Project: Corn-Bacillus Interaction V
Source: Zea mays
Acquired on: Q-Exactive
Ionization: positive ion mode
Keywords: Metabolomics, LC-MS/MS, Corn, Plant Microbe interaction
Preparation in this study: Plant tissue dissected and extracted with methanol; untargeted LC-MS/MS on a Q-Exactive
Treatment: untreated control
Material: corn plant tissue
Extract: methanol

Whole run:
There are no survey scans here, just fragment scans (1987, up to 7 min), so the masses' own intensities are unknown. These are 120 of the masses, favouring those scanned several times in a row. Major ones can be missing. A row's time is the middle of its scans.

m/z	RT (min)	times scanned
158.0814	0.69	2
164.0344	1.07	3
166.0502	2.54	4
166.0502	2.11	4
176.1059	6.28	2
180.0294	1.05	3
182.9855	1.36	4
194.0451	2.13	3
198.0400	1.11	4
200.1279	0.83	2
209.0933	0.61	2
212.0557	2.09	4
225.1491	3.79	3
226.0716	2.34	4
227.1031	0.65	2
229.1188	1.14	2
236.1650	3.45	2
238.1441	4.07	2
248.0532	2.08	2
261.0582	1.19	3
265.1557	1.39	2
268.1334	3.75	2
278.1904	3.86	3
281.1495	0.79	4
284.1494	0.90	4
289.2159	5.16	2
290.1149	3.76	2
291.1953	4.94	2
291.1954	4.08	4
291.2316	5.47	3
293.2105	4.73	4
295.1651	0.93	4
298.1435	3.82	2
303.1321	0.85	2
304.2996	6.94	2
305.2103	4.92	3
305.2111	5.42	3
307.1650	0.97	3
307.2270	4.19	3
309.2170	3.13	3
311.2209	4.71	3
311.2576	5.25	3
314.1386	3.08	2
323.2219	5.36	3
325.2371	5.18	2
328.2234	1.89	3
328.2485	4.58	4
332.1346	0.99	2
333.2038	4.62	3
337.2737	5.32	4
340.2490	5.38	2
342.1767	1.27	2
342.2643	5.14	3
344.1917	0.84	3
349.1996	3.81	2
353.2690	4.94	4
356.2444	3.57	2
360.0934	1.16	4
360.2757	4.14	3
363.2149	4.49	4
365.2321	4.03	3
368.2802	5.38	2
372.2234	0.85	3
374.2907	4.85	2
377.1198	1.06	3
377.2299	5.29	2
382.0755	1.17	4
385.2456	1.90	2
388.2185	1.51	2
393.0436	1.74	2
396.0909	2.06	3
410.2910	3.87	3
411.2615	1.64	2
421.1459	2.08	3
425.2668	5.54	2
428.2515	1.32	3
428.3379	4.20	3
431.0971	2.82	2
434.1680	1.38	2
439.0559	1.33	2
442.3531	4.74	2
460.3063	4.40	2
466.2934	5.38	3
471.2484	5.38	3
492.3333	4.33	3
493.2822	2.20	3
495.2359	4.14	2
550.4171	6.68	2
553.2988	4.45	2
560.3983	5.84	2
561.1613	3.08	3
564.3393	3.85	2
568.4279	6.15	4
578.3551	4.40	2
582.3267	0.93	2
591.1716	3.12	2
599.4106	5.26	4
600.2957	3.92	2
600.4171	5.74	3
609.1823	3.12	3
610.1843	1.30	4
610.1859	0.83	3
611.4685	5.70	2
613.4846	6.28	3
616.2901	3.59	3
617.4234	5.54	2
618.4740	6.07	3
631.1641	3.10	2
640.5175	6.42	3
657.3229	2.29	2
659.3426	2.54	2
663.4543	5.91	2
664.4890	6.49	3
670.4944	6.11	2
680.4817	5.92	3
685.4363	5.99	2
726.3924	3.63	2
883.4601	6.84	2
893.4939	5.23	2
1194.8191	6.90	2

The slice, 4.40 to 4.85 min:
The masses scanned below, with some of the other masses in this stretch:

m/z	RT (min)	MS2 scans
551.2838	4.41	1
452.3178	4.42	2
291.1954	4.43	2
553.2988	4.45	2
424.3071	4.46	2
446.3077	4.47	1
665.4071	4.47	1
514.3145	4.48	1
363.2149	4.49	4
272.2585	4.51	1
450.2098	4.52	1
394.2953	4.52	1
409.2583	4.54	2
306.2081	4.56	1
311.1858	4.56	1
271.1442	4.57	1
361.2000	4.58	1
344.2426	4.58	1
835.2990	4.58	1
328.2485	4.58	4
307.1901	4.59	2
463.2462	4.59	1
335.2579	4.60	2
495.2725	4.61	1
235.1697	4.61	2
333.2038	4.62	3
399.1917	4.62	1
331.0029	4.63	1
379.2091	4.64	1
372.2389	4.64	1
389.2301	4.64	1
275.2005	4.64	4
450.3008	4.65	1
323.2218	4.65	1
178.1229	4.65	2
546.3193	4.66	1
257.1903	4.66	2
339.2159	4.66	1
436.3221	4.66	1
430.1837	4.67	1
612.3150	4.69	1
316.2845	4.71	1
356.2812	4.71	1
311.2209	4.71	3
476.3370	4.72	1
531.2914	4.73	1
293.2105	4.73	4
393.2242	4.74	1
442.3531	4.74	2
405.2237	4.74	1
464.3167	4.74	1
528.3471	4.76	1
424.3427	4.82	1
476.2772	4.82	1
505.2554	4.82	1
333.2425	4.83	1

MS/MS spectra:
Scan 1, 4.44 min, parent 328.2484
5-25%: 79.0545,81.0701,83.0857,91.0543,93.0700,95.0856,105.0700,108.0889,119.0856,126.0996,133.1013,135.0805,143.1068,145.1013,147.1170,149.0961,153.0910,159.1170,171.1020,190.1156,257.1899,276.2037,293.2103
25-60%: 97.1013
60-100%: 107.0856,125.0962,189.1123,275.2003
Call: Ion C18H34NO4+, likely [M+NH4]+ of C18H30O4; structure open.
Fragment ions: 79.0545 = C6H7+; 81.0701 = C6H9+; 83.0857 = C6H11+; 91.0543 = C7H7+; 93.0700 = C7H9+; 95.0856 = C7H11+; 97.1013 = C7H13+; 105.0700 = C8H9+; 107.0856 = C8H11+; 119.0856 = C9H11+; 125.0962 = C8H13O+; 133.1013 = C10H13+; 135.0805 = C9H11O+; 143.1068 = C8H15O2+ (loss of C10H19NO2); 145.1013 = C11H13+; 147.1170 = C11H15+; 149.0961 = C10H13O+; 153.0910 = C9H13O2+ (loss of C9H21NO2); 159.1170 = C12H15+; 171.1020 = C9H15O3+ (loss of C9H19NO); 189.1123 = C9H17O4+ (loss of C9H17N); 257.1899 = C18H25O+; 275.2003 = C18H27O2+ (loss of 2 H2O + NH3); 293.2103 = C18H29O3+ (loss of H2O + NH3)

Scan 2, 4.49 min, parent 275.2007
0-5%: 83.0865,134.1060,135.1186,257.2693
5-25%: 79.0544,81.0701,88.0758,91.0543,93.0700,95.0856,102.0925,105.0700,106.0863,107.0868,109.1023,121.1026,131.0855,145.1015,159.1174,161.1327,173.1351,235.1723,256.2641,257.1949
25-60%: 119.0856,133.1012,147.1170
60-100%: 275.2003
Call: The ion is C18H27O2+. Class: Fatty Acyls.
Fragment ions: 79.0544 = C6H7+ (loss of C12H20O2); 81.0701 = C6H9+ (loss of C12H18O2); 83.0865 = C6H11+ (loss of C12H16O2); 91.0543 = C7H7+ (loss of C11H20O2); 93.0700 = C7H9+ (loss of C11H18O2); 95.0856 = C7H11+ (loss of C11H16O2); 105.0700 = C8H9+ (loss of C10H18O2); 109.1023 = C8H13+ (loss of C10H14O2); 119.0856 = C9H11+ (loss of C9H16O2); 131.0855 = C10H11+ (loss of C8H16O2); 133.1012 = C10H13+ (loss of C8H14O2); 145.1015 = C11H13+ (loss of C7H14O2); 147.1170 = C11H15+ (loss of C7H12O2); 159.1174 = C12H15+ (loss of C6H12O2); 161.1327 = C12H17+ (loss of C6H10O2); 275.2003 = precursor

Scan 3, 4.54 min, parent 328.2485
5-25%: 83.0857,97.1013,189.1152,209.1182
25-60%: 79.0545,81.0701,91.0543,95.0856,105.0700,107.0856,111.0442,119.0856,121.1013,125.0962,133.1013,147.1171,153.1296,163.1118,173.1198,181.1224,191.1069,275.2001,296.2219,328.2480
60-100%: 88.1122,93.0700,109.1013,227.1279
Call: The ion is C18H34NO4+.
Fragment ions: 79.0545 = C6H7+; 81.0701 = C6H9+; 83.0857 = C6H11+; 88.1122 = C5H14N+; 91.0543 = C7H7+; 93.0700 = C7H9+; 95.0856 = C7H11+; 97.1013 = C7H13+; 105.0700 = C8H9+; 107.0856 = C8H11+; 109.1013 = C8H13+; 111.0442 = C6H7O2+; 119.0856 = C9H11+; 125.0962 = C8H13O+; 133.1013 = C10H13+; 147.1171 = C11H15+; 163.1118 = C11H15O+; 173.1198 = C12H15N+•; 181.1224 = C11H17O2+ (loss of C7H17NO2); 227.1279 = C12H19O4+ (loss of C6H15N); 275.2001 = C18H27O2+ (loss of 2 H2O + NH3); 296.2219 = C17H30NO3+ (loss of CH4O); 328.2480 = precursor

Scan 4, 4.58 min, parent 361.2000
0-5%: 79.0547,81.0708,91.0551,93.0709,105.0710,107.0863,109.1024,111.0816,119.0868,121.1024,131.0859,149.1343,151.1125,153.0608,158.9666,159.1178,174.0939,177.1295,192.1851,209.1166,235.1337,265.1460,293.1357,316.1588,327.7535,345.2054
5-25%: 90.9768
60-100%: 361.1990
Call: Tentative composition C19H30NaO5+. This ion alone may not settle the call.

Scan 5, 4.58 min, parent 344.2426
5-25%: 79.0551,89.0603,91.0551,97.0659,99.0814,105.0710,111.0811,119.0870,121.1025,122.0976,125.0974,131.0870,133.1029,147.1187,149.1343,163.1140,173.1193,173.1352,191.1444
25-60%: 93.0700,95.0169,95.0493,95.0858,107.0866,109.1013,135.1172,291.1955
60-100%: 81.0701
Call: Ion C18H34NO5+, likely [M+NH4]+ of C18H30O5; structure open. This scan alone may not settle the call.
Fragment ions: 79.0551 = C6H7+; 81.0701 = C6H9+; 91.0551 = C7H7+; 93.0700 = C7H9+; 95.0493 = C6H7O+; 95.0858 = C7H11+; 97.0659 = C6H9O+; 99.0814 = C6H11O+; 105.0710 = C8H9+; 107.0866 = C8H11+; 109.1013 = C8H13+; 111.0811 = C7H11O+; 135.1172 = C10H15+; 173.1193 = C12H15N+•; 291.1955 = C18H27O3+ (loss of 2 H2O + NH3)

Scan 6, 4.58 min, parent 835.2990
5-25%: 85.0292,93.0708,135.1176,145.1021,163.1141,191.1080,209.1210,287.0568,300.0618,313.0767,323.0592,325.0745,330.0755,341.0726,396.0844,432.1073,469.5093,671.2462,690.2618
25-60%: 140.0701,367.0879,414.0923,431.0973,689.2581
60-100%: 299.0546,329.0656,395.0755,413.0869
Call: Low-mass fragments fit 145.1021 C11H13+, 135.1176 C10H15+, 93.0708 C7H9+, 85.0292 C4H5O2+. Formula: undetermined. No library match.

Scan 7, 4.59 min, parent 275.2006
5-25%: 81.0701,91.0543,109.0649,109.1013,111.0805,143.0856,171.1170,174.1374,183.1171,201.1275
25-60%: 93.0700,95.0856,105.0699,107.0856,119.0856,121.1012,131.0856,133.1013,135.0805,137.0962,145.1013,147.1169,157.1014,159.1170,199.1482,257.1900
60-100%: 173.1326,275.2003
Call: The ion is C18H27O2+. Class: Prenol lipids. Possibly formed in the source.
Fragment ions: 81.0701 = C6H9+ (loss of C12H18O2); 91.0543 = C7H7+ (loss of C11H20O2); 93.0700 = C7H9+ (loss of C11H18O2); 95.0856 = C7H11+ (loss of C11H16O2); 105.0699 = C8H9+ (loss of C10H18O2); 107.0856 = C8H11+ (loss of C10H16O2); 109.0649 = C7H9O+ (loss of C11H18O); 109.1013 = C8H13+ (loss of C10H14O2); 111.0805 = C7H11O+ (loss of C11H16O); 119.0856 = C9H11+ (loss of C9H16O2); 131.0856 = C10H11+ (loss of C8H16O2); 133.1013 = C10H13+ (loss of C8H14O2); 135.0805 = C9H11O+ (loss of C9H16O); 137.0962 = C9H13O+ (loss of C9H14O); 143.0856 = C11H11+ (loss of C7H16O2); 145.1013 = C11H13+ (loss of C7H14O2); 147.1169 = C11H15+ (loss of C7H12O2); 157.1014 = C12H13+ (loss of C6H14O2); 159.1170 = C12H15+ (loss of C6H12O2); 171.1170 = C13H15+ (loss of C5H12O2); 173.1326 = C13H17+ (loss of C5H10O2); 199.1482 = C15H19+ (loss of C3H8O2); 201.1275 = C14H17O+ (loss of C4H10O); 257.1900 = C18H25O+ (loss of H2O); 275.2003 = precursor

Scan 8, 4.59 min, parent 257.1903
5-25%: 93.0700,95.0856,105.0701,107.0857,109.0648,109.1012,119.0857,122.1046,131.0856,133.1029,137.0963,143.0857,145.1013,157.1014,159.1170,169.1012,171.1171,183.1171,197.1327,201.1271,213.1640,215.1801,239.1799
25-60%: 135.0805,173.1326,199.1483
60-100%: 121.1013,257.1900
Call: The ion is C18H25O+. Class: Prenol lipids.
Fragment ions: 93.0700 = C7H9+ (loss of C11H16O); 95.0856 = C7H11+ (loss of C11H14O); 105.0701 = C8H9+ (loss of C10H16O); 107.0857 = C8H11+ (loss of C10H14O); 109.0648 = C7H9O+ (loss of C11H16); 109.1012 = C8H13+ (loss of C10H12O); 119.0857 = C9H11+ (loss of C9H14O); 131.0856 = C10H11+ (loss of C8H14O); 135.0805 = C9H11O+ (loss of C9H14); 137.0963 = C9H13O+ (loss of C9H12); 143.0857 = C11H11+ (loss of C7H14O); 145.1013 = C11H13+ (loss of C7H12O); 157.1014 = C12H13+ (loss of C6H12O); 159.1170 = C12H15+ (loss of C6H10O); 169.1012 = C13H13+ (loss of C5H12O); 171.1171 = C13H15+ (loss of C5H10O); 173.1326 = C13H17+ (loss of C5H8O); 183.1171 = C14H15+ (loss of C4H10O); 197.1327 = C15H17+ (loss of C3H8O); 199.1483 = C15H19+ (loss of C3H6O); 201.1271 = C14H17O+ (loss of C4H8); 213.1640 = C16H21+ (loss of C2H4O); 215.1801 = C16H23+ (loss of C2H2O); 239.1799 = C18H23+ (loss of H2O); 257.1900 = precursor

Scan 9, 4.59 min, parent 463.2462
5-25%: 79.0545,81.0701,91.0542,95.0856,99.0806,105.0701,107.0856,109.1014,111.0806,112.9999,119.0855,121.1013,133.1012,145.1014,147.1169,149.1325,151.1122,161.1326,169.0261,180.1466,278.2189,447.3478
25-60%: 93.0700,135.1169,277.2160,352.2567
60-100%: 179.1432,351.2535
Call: Formula candidates: C22H40O8P+, score 0.61. The first would be C22H39O8P as [M+H]+. If C22H40O8P+: peaks explained: 351.2535 C21H35O4+, 277.2160 C18H29O2+, 179.1432 C12H19O+, 169.0261 C4H10O5P+, 161.1326 C12H17+, 151.1122 C10H15O+, 149.1325 C11H17+, 147.1169 C11H15+, 145.1014 C11H13+, 135.1169 C10H15+, 133.1012 C10H13+, 119.0855 C9H11+, 112.9999 CH6O4P+, 111.0806 C7H11O+, 109.1014 C8H13+, 107.0856 C8H11+, 105.0701 C8H9+, 99.0806 C6H11O+, 95.0856 C7H11+, 93.0700 C7H9+, 91.0542 C7H7+, 81.0701 C6H9+, 79.0545 C6H7+. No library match.

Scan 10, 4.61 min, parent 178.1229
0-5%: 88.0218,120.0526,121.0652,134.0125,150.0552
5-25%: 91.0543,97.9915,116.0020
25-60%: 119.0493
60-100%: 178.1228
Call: The ion is C11H16NO+.
Fragment ions: 91.0543 = C7H7+ (loss of C4H9NO); 119.0493 = C8H7O+ (loss of C3H9N); 178.1228 = precursor

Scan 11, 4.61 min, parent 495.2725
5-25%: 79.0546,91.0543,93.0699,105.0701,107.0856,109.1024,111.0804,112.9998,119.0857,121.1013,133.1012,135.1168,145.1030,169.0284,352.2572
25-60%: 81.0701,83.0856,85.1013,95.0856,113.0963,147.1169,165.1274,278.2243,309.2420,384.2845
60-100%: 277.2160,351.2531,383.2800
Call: Low-mass fragments fit 147.1169 C11H15+, 135.1168 C10H15+, 133.1012 C10H13+, 119.0857 C9H11+, 107.0856 C8H11+, 105.0701 C8H9+, 95.0856 C7H11+, 93.0699 C7H9+, 91.0543 C7H7+, 85.1013 C6H13+, 83.0856 C6H11+, 81.0701 C6H9+, 79.0546 C6H7+. Formula candidates: C25H39N2O8+, score 0.11; C28H40NaO6+, score 0.10. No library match.

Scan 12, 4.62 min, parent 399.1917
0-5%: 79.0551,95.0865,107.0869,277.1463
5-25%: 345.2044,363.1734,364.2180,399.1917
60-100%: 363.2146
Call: Ion C19H33ClNaO5+, likely [M+Na]+ of C19H33ClO5; structure open.
Fragment ions: 363.2146 = C19H32NaO5+ (loss of HCl); 399.1917 = precursor
Chance of each structure for C19H33ClO5 [M+Na]+: O=C(O)CCCCCCC1C(O)CC(O)C1C(O)=CCCCCCCl (0.07); O=C(O)CCCCCCC1C(O)CC(O)C1C=CC(O)CCCCCl (0.04); something else (0.89)

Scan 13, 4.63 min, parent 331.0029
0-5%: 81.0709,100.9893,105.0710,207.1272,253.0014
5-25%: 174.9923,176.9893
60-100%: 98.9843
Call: Likely inorganic or metal-containing ion. This scan alone may not settle the call.

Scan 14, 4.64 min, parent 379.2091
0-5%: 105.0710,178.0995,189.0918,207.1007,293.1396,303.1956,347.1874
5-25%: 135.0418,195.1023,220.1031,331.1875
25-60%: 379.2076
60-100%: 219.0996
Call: Tentative composition C19H32NaO6+. This ion alone may not settle the call.
Fragment ions: 135.0418 = C6H8NaO2+; 195.1023 = C11H15O3+ (loss of C8H17NaO3); 219.0996 = C11H16NaO3+ (loss of C8H16O3); 331.1875 = C18H28NaO4+ (loss of CH4O2); 379.2076 = precursor

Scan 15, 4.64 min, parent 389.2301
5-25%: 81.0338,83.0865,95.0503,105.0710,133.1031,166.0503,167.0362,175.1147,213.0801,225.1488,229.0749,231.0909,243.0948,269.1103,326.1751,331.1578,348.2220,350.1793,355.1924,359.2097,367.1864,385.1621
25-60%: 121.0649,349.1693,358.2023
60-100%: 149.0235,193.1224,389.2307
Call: Low-mass fragments fit 83.0865 C6H11+, 81.0338 C5H5O+. Formula: undetermined. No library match.

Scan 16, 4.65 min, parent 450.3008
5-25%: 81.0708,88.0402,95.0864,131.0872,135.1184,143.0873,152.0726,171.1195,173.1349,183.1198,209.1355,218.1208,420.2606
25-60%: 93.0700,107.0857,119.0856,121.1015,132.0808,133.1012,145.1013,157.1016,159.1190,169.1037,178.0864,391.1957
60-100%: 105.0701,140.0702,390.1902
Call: Ion C29H40NO3+, likely [M+H]+ of C29H39NO3; structure open.
Fragment ions: 81.0708 = C6H9+; 88.0402 = C3H6NO2+; 93.0700 = C7H9+; 95.0864 = C7H11+; 105.0701 = C8H9+; 107.0857 = C8H11+; 119.0856 = C9H11+; 132.0808 = C9H10N+; 133.1012 = C10H13+; 140.0702 = C7H10NO2+; 145.1013 = C11H13+; 157.1016 = C12H13+; 178.0864 = C10H12NO2+

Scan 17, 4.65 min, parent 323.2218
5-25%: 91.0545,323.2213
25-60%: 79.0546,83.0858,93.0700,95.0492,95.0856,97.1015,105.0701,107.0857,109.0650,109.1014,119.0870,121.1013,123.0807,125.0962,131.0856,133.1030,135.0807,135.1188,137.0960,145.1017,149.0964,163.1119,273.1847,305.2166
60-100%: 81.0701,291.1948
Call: The ion is C19H31O4+.
Fragment ions: 79.0546 = C6H7+; 81.0701 = C6H9+; 83.0858 = C6H11+; 91.0545 = C7H7+; 93.0700 = C7H9+; 95.0492 = C6H7O+; 95.0856 = C7H11+; 97.1015 = C7H13+; 105.0701 = C8H9+; 107.0857 = C8H11+; 109.0650 = C7H9O+; 109.1014 = C8H13+; 123.0807 = C8H11O+; 125.0962 = C8H13O+ (loss of C11H18O3); 131.0856 = C10H11+ (loss of C9H20O4); 135.0807 = C9H11O+ (loss of C10H20O3); 137.0960 = C9H13O+ (loss of C10H18O3); 145.1017 = C11H13+ (loss of C8H18O4); 149.0964 = C10H13O+ (loss of C9H18O3); 163.1119 = C11H15O+ (loss of C8H16O3); 273.1847 = C18H25O2+; 291.1948 = C18H27O3+ (loss of CH4O); 323.2213 = precursor

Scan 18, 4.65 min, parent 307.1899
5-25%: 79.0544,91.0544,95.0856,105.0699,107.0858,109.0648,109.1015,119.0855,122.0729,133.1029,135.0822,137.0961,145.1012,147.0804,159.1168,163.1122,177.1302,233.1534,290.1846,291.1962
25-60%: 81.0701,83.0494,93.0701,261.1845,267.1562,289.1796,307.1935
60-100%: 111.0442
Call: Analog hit: FA 18:2;O3 | [M+H-2H2O]+ | delta +13.9793 | +O -H2. Ion formula C18H27O4+. The formula is firmer than the structure.
Fragment ions: 79.0544 = C6H7+; 81.0701 = C6H9+; 83.0494 = C5H7O+; 91.0544 = C7H7+; 93.0701 = C7H9+; 95.0856 = C7H11+; 105.0699 = C8H9+; 107.0858 = C8H11+; 109.0648 = C7H9O+ (loss of C11H18O3); 109.1015 = C8H13+ (loss of C10H14O4); 111.0442 = C6H7O2+ (loss of C12H20O2); 119.0855 = C9H11+ (loss of C9H16O4); 137.0961 = C9H13O+ (loss of C9H14O3); 145.1012 = C11H13+ (loss of C7H14O4); 147.0804 = C10H11O+ (loss of C8H16O3); 159.1168 = C12H15+ (loss of C6H12O4); 163.1122 = C11H15O+ (loss of C7H12O3); 261.1845 = C17H25O2+ (loss of CH2O2); 289.1796 = C18H25O3+ (loss of H2O); 307.1935 = precursor

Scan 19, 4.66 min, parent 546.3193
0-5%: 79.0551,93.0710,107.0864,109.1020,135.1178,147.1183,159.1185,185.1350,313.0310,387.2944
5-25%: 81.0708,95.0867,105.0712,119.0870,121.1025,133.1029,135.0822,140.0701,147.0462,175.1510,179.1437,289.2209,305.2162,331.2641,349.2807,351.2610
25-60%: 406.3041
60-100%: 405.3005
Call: Ion C27H49NO8P+, likely [M+H]+ of C27H48NO8P; structure open. Class: Glycerophospholipids.
Fragment ions: 79.0551 = C6H7+; 81.0708 = C6H9+; 107.0864 = C8H11+; 140.0701 = C7H10NO2+; 179.1437 = C12H19O+; 331.2641 = C22H35O2+; 405.3005 = C25H41O4+ (loss of C2H8NO4P)

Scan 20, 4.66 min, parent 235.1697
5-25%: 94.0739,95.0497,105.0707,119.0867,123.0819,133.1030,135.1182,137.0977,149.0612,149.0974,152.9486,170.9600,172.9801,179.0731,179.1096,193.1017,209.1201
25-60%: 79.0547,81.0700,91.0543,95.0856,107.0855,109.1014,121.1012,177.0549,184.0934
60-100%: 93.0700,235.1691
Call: Ion C15H23O2+, likely [M+H]+ of C15H22O2; structure open.
Fragment ions: 79.0547 = C6H7+ (loss of C9H16O2); 81.0700 = C6H9+ (loss of C9H14O2); 91.0543 = C7H7+ (loss of C8H16O2); 93.0700 = C7H9+ (loss of C8H14O2); 95.0497 = C6H7O+ (loss of C9H16O); 95.0856 = C7H11+ (loss of C8H12O2); 105.0707 = C8H9+ (loss of C7H14O2); 107.0855 = C8H11+ (loss of C7H12O2); 109.1014 = C8H13+ (loss of C7H10O2); 119.0867 = C9H11+ (loss of C6H12O2); 235.1691 = precursor

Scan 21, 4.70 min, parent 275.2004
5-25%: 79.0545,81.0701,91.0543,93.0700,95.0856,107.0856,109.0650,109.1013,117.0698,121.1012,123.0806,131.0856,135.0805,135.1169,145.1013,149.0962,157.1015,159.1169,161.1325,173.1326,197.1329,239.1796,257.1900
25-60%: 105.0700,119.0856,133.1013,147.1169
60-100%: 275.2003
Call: The ion is C18H27O2+. Class: Fatty Acyls.
Fragment ions: 79.0545 = C6H7+ (loss of C12H20O2); 81.0701 = C6H9+ (loss of C12H18O2); 91.0543 = C7H7+ (loss of C11H20O2); 93.0700 = C7H9+ (loss of C11H18O2); 95.0856 = C7H11+ (loss of C11H16O2); 105.0700 = C8H9+ (loss of C10H18O2); 107.0856 = C8H11+ (loss of C10H16O2); 109.0650 = C7H9O+ (loss of C11H18O); 109.1013 = C8H13+ (loss of C10H14O2); 117.0698 = C9H9+ (loss of C9H18O2); 119.0856 = C9H11+ (loss of C9H16O2); 123.0806 = C8H11O+ (loss of C10H16O); 131.0856 = C10H11+ (loss of C8H16O2); 133.1013 = C10H13+ (loss of C8H14O2); 135.0805 = C9H11O+ (loss of C9H16O); 135.1169 = C10H15+ (loss of C8H12O2); 145.1013 = C11H13+ (loss of C7H14O2); 147.1169 = C11H15+ (loss of C7H12O2); 149.0962 = C10H13O+ (loss of C8H14O); 157.1015 = C12H13+ (loss of C6H14O2); 159.1169 = C12H15+ (loss of C6H12O2); 161.1325 = C12H17+ (loss of C6H10O2); 173.1326 = C13H17+ (loss of C5H10O2); 197.1329 = C15H17+; 239.1796 = C18H23+ (loss of 2 H2O); 257.1900 = C18H25O+ (loss of H2O); 275.2003 = precursor

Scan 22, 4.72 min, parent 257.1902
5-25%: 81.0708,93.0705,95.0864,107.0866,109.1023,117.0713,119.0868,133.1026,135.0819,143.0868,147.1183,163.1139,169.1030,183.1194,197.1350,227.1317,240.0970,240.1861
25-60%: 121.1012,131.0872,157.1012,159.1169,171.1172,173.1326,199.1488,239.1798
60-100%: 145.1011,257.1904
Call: The ion is C18H25O+.
Fragment ions: 81.0708 = C6H9+ (loss of C12H16O); 93.0705 = C7H9+ (loss of C11H16O); 95.0864 = C7H11+ (loss of C11H14O); 107.0866 = C8H11+ (loss of C10H14O); 145.1011 = C11H13+ (loss of C7H12O); 157.1012 = C12H13+ (loss of C6H12O); 159.1169 = C12H15+ (loss of C6H10O); 171.1172 = C13H15+ (loss of C5H10O); 173.1326 = C13H17+ (loss of C5H8O); 199.1488 = C15H19+ (loss of C3H6O); 239.1798 = C18H23+ (loss of H2O); 257.1904 = precursor

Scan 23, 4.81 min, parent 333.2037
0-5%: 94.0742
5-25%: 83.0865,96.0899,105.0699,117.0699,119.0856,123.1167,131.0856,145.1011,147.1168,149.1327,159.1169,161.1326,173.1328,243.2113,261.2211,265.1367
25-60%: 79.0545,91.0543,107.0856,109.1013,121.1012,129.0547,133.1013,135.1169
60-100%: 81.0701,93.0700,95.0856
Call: This mass peaks at the same time as that of scan 1, and the two masses fit one molecule, C18H30O4, as [M+NH4]+ there and [M+Na]+ here. From this scan alone: Low-mass fragments fit 161.1326 C12H17+, 149.1327 C11H17+, 147.1168 C11H15+, 135.1169 C10H15+, 133.1013 C10H13+, 131.0856 C10H11+, 123.1167 C9H15+, 119.0856 C9H11+, 117.0699 C9H9+, 109.1013 C8H13+, 107.0856 C8H11+, 105.0699 C8H9+, 95.0856 C7H11+, 93.0700 C7H9+, 91.0543 C7H7+, 83.0865 C6H11+, 81.0701 C6H9+, 79.0545 C6H7+. Formula candidates: C18H30NaO4+, score 0.19; C15H29N2O6+, score 0.13. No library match.

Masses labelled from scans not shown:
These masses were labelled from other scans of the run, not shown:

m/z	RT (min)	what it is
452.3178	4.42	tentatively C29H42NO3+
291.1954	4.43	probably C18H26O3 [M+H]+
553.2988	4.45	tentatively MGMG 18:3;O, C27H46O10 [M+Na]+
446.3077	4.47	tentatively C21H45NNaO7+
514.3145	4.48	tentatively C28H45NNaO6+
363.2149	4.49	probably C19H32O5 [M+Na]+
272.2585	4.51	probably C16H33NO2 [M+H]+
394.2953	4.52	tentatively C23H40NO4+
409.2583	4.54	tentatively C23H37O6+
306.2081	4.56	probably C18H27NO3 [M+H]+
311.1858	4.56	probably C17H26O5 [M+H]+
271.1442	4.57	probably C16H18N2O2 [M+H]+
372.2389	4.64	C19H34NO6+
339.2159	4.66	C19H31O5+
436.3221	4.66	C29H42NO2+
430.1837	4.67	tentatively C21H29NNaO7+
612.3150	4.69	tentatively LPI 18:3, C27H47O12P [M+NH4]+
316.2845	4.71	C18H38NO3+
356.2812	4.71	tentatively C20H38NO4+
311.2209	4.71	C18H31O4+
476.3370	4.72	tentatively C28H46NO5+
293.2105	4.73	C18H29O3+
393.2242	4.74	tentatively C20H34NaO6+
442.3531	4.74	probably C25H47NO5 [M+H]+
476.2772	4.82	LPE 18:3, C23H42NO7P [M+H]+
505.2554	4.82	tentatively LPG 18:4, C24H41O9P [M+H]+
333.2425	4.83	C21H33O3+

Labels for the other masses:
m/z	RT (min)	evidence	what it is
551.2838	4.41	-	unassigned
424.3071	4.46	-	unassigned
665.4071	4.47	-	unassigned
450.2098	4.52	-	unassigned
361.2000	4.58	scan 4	tentatively C19H30NaO5+
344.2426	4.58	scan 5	probably C18H30O5 [M+NH4]+
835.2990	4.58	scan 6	unassigned
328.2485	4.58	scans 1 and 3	probably C18H30O4 [M+NH4]+
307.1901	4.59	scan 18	C18H27O4+
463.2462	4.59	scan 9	unassigned
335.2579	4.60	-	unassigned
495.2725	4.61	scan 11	unassigned
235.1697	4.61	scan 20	probably C15H22O2 [M+H]+
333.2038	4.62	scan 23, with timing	probably [M+Na]+ of the molecule that gives 328.2485 (C18H30O4)
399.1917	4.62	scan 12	probably C19H33ClO5 [M+Na]+
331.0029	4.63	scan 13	probably an inorganic or metal-containing ion
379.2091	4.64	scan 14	tentatively C19H32NaO6+
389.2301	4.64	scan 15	unassigned
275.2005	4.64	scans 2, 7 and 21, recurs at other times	C18H27O2+ (perhaps background, or a peak's tail)
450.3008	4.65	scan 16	probably C29H39NO3 [M+H]+
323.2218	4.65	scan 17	C19H31O4+
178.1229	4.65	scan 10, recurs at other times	C11H16NO+ (perhaps background, or a peak's tail)
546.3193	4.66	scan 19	probably C27H48NO8P [M+H]+
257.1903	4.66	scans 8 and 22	C18H25O+
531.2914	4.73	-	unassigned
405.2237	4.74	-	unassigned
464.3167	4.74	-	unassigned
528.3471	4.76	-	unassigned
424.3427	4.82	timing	probably [M+H-H2O]+ of the molecule that gives 442.3531 (C25H47NO5)

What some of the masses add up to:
- At 4.58 min, 2 masses probably come from one molecule, C18H30O4: 328.2485 [M+NH4]+ and 333.2038 [M+Na]+.
- At 4.74 min, 2 masses probably come from one molecule, C25H47NO5: 442.3531 [M+H]+ and 424.3427 [M+H-H2O]+.